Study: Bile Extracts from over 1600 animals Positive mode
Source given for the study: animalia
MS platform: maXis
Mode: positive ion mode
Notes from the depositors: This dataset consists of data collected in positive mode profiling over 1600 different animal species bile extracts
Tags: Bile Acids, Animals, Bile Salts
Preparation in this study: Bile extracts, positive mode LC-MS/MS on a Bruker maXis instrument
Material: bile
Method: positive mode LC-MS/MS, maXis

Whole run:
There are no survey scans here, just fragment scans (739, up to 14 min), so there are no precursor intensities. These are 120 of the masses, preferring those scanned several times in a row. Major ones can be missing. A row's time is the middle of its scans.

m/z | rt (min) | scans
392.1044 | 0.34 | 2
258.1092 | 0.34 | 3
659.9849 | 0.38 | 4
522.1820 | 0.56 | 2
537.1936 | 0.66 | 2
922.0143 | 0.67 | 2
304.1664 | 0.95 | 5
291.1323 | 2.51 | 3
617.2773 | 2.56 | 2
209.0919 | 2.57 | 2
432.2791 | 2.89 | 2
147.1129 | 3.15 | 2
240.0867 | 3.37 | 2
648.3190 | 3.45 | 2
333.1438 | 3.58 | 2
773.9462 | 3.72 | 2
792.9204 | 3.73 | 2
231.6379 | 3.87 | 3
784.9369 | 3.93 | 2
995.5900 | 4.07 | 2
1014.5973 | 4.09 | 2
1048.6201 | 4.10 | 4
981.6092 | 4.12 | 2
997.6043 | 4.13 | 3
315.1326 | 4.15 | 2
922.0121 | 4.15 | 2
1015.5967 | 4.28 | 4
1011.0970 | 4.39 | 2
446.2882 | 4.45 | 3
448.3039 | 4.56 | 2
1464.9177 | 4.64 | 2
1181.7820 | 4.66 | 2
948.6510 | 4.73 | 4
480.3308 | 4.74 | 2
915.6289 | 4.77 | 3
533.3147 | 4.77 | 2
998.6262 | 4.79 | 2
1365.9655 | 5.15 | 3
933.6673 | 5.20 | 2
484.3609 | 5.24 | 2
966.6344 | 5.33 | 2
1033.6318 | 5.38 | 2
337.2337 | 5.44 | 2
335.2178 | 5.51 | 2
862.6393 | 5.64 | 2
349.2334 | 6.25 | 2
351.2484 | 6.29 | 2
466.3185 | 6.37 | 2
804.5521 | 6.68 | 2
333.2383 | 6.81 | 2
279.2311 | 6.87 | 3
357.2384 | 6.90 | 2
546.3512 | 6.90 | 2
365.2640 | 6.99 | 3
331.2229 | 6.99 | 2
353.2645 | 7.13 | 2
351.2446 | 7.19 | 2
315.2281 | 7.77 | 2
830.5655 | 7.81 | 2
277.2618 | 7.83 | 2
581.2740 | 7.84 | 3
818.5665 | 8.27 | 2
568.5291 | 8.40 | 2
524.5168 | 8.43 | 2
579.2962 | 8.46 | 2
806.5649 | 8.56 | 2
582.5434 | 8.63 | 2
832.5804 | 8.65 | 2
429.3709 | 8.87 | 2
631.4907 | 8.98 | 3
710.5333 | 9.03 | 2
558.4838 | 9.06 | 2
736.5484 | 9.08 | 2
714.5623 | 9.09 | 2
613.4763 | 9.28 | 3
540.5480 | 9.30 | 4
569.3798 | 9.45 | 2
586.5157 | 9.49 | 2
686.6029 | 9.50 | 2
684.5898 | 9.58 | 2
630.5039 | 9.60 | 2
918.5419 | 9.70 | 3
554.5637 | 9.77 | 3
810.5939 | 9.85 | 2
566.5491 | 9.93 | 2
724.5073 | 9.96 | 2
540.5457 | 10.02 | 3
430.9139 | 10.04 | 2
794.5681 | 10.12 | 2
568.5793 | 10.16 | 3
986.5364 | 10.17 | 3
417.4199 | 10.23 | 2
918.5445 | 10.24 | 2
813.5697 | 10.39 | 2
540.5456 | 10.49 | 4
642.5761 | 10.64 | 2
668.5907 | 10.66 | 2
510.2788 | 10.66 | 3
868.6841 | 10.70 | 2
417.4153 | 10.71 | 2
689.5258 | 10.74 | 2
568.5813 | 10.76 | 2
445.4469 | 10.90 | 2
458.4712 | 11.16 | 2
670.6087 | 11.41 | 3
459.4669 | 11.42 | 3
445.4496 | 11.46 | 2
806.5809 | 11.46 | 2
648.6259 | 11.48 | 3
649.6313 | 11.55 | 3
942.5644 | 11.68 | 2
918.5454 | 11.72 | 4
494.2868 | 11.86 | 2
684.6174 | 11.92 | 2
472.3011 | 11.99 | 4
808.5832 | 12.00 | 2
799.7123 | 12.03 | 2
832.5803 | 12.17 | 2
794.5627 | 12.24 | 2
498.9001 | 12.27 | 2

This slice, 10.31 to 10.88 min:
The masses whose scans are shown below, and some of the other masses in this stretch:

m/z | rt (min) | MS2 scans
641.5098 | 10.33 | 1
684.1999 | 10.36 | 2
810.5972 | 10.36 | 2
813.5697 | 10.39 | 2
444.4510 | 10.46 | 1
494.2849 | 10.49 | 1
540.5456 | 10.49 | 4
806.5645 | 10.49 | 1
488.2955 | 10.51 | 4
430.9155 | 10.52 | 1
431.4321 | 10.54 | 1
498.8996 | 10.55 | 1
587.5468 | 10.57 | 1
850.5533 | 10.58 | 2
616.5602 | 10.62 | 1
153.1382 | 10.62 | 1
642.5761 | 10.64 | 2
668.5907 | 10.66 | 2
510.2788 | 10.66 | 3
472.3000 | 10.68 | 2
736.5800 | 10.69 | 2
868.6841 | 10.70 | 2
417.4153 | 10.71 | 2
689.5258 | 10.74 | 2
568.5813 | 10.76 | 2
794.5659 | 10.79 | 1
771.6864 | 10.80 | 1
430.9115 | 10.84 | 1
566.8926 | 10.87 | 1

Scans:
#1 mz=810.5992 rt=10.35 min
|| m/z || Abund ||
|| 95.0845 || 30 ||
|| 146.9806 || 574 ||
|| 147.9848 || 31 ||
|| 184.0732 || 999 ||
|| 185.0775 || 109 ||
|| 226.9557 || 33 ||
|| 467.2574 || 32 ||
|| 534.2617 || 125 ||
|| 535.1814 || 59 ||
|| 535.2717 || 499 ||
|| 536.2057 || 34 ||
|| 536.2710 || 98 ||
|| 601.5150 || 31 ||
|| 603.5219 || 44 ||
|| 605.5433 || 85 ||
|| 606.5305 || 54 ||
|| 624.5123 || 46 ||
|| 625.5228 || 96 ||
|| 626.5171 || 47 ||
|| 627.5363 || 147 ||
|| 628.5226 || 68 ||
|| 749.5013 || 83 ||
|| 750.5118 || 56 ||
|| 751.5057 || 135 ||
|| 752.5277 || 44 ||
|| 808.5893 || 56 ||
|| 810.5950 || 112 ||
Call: Assigned product ions: 627.5363 C41H71O4+, 624.5123 C37H71NO4P+, 184.0732 C5H15NO4P+. Likely the lipid PC 38:4 (C46H84NO8P, [M+H]+).

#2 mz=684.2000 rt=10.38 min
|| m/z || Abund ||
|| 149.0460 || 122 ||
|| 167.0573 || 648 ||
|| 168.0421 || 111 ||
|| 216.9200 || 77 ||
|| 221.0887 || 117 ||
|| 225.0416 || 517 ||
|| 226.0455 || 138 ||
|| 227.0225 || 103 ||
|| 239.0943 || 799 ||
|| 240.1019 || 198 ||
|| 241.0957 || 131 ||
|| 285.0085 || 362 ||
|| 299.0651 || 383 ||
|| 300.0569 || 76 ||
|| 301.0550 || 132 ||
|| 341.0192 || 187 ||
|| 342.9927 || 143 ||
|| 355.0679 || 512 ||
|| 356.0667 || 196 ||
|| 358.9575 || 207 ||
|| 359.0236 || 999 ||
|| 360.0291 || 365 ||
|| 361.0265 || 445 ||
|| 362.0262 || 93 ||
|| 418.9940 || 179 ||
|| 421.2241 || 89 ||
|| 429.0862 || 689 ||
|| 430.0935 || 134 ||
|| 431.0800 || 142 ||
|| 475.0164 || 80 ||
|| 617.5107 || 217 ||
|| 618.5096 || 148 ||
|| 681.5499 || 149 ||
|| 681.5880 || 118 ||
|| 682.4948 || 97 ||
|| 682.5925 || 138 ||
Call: Likely siloxane background ion. Confidence 0.95.

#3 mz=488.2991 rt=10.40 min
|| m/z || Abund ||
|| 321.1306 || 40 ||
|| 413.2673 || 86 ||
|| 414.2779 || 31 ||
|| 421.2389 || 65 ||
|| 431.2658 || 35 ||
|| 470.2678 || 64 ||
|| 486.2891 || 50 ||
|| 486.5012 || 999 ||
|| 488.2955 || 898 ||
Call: Tentative composition C26H43NNaO6+.

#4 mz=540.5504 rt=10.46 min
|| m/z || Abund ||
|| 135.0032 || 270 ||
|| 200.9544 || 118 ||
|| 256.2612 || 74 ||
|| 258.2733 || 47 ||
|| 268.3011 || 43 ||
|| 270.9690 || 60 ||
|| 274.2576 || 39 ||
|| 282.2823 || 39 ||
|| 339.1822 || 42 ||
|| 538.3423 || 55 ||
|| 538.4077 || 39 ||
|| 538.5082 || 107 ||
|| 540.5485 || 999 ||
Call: Likely inorganic or metal-containing ion. A better scan would help confirm this. Confidence 0.76.

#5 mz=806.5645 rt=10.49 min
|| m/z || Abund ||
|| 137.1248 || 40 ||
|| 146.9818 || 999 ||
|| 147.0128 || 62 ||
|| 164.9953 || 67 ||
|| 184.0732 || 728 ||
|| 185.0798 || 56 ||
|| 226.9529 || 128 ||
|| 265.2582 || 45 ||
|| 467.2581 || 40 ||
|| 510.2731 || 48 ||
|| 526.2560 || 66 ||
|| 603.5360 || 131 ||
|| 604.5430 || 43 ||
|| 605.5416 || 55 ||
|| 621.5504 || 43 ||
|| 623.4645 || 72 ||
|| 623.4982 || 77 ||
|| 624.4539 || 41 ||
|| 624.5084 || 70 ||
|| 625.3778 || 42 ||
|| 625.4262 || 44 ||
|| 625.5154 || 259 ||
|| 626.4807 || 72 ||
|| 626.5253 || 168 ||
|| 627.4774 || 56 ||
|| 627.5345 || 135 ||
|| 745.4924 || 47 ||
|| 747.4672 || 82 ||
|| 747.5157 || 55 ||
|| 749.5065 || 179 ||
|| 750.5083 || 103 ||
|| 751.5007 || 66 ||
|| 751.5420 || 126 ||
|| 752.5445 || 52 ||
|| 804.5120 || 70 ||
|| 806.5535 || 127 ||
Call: Assigned ions: 750.5083 C42H73NO8P+, 749.5065 C43H74O8P+, 627.5345 C41H71O4+, 603.5360 C39H71O4+, 184.0732 C5H15NO4P+, 164.9953 C4H6O5P+. Tentative composition C46H81NO8P+. Confidence 0.61.

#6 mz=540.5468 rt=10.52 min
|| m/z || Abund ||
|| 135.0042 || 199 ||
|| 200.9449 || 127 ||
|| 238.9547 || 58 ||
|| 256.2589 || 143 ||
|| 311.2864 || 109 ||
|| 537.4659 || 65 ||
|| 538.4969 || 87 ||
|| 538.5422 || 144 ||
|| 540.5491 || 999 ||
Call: Likely inorganic or metal-containing ion. A better scan would help confirm this. Confidence 0.75.

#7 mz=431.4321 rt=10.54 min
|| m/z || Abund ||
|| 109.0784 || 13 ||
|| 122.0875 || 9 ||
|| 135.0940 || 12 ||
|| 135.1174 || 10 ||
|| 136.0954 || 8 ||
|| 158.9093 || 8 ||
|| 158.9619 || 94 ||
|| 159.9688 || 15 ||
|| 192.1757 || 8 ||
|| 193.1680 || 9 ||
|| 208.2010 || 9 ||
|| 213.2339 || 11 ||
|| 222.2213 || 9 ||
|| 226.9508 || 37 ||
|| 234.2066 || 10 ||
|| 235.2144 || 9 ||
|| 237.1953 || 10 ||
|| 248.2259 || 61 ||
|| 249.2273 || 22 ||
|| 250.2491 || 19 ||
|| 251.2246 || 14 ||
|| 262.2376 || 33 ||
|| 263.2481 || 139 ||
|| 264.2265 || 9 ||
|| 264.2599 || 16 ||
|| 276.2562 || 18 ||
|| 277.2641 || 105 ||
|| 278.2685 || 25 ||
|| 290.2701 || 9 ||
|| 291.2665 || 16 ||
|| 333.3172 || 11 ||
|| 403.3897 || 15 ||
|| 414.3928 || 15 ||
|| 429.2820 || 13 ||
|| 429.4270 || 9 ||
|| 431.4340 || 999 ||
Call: Small ions: 136.0954 C5H14NO3+, 135.1174 C10H15+.

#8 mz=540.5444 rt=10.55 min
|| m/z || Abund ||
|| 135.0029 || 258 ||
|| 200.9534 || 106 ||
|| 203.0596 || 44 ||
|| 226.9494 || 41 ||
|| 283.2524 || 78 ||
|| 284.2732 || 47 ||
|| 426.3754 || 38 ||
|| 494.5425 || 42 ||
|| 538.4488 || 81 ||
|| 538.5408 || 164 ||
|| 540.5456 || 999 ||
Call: Likely inorganic or metal-containing ion. A better scan would help confirm this. Confidence 0.75.

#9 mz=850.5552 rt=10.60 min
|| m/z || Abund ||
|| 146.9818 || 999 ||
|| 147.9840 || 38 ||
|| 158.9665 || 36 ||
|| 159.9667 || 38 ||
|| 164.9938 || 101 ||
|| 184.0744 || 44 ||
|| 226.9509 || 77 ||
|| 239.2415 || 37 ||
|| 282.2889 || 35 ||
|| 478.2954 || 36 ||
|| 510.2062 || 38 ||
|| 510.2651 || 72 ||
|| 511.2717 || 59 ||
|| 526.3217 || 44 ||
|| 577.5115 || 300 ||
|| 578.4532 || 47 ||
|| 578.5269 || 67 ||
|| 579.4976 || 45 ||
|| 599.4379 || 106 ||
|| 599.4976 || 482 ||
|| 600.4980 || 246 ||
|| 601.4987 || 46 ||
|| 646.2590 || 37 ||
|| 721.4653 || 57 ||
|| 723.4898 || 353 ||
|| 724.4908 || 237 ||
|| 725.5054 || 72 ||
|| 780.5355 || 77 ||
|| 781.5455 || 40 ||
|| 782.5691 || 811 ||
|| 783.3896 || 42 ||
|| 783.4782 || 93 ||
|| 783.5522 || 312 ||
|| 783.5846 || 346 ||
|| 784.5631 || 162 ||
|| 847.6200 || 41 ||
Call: Tentative composition C45H82NNaO10P+. This ion alone may not settle the call. Confidence 0.62.

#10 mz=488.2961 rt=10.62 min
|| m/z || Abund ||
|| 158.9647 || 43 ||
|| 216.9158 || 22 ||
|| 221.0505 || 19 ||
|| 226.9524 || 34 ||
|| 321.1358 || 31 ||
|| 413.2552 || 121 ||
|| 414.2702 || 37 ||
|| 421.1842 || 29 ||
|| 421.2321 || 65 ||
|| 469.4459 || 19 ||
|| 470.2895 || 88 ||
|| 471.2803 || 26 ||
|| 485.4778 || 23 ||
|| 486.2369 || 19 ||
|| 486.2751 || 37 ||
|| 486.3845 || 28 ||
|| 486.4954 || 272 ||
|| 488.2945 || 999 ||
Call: Tentative composition C26H43NNaO6+. A better scan would help confirm this.

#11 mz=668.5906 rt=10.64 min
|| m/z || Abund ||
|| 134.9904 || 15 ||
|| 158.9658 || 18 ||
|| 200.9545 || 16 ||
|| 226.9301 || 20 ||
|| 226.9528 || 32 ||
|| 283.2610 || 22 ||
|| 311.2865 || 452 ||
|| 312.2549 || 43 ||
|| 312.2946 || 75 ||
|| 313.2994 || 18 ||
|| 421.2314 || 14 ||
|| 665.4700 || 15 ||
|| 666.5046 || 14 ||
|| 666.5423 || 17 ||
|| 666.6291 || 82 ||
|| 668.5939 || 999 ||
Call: Tentative composition C44H78NO3+. A better scan would help confirm this.

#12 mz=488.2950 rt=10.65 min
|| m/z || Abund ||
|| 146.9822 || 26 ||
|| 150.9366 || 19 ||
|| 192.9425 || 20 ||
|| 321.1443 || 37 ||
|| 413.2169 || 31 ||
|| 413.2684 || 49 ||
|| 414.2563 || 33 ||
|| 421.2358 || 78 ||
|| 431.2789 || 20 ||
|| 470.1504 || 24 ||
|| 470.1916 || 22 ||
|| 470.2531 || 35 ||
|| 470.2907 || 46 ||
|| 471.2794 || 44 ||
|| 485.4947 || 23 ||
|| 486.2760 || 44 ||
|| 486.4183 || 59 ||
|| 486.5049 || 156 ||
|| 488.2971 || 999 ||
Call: Tentative composition C26H43NNaO6+. A better scan would help confirm this.

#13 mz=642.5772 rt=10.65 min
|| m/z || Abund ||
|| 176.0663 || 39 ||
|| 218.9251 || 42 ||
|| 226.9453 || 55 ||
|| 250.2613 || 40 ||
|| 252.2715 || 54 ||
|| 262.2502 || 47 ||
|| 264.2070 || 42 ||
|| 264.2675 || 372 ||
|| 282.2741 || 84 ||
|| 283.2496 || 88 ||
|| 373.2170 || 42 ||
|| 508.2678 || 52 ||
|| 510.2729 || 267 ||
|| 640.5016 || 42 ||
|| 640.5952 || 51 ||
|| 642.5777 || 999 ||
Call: Tentative composition C42H76NO3+. A better scan would help confirm this.

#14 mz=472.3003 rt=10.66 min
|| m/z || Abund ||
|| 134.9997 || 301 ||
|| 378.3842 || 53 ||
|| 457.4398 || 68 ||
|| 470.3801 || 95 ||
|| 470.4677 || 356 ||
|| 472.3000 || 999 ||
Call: Tentative composition C26H43NNaO5+. A better scan would help confirm this.

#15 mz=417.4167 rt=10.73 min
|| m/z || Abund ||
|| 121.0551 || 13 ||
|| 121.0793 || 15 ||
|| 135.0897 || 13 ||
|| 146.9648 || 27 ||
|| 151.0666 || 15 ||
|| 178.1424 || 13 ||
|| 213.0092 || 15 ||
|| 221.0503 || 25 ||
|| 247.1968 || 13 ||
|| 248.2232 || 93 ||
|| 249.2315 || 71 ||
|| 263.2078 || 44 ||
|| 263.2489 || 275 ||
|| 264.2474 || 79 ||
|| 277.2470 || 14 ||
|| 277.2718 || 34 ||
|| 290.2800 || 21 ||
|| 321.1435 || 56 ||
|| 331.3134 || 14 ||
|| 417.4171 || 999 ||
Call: Formula candidates: C28H53N2+ 0.08.

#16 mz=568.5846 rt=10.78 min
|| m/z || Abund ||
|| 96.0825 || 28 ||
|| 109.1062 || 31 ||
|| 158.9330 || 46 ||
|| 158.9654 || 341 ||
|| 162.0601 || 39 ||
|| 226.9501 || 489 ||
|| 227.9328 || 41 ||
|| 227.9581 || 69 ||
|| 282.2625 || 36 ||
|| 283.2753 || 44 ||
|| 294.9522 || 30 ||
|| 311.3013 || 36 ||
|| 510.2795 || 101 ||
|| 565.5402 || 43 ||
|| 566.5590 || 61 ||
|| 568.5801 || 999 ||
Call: Likely inorganic or metal-containing ion. A better scan would help confirm this. Confidence 0.51.

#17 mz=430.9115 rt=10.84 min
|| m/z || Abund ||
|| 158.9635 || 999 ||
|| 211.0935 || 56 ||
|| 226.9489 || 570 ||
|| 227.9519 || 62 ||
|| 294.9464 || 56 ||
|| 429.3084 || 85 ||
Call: Likely salt cluster ion. Confidence 0.95.

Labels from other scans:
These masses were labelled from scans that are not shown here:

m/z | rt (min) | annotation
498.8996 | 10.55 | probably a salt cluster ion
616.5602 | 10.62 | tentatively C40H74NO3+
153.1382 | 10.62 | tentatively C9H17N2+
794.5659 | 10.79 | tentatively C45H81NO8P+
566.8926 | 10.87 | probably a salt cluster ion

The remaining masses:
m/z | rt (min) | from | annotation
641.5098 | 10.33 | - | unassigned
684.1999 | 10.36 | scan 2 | probably a siloxane background ion
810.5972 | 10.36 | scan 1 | likely PC 38:4, C46H84NO8P [M+H]+
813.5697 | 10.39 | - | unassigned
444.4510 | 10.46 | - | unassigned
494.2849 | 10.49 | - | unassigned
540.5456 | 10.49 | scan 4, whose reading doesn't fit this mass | unassigned
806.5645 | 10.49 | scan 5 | tentatively C46H81NO8P+
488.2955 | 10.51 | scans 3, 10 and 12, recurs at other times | tentatively C26H43NNaO6+ (perhaps background, or a peak's tail)
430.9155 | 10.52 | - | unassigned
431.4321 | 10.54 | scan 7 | unassigned
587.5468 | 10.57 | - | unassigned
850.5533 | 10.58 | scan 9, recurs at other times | tentatively C45H82NNaO10P+ (perhaps background, or a peak's tail)
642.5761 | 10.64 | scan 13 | tentatively C42H76NO3+
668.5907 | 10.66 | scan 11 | tentatively C44H78NO3+
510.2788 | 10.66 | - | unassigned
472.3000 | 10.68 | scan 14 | tentatively C26H43NNaO5+
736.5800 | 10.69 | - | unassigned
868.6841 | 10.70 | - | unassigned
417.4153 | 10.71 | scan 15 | unassigned
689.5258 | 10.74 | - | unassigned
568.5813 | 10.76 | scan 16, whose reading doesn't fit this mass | unassigned
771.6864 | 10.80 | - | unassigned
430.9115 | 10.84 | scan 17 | probably a salt cluster ion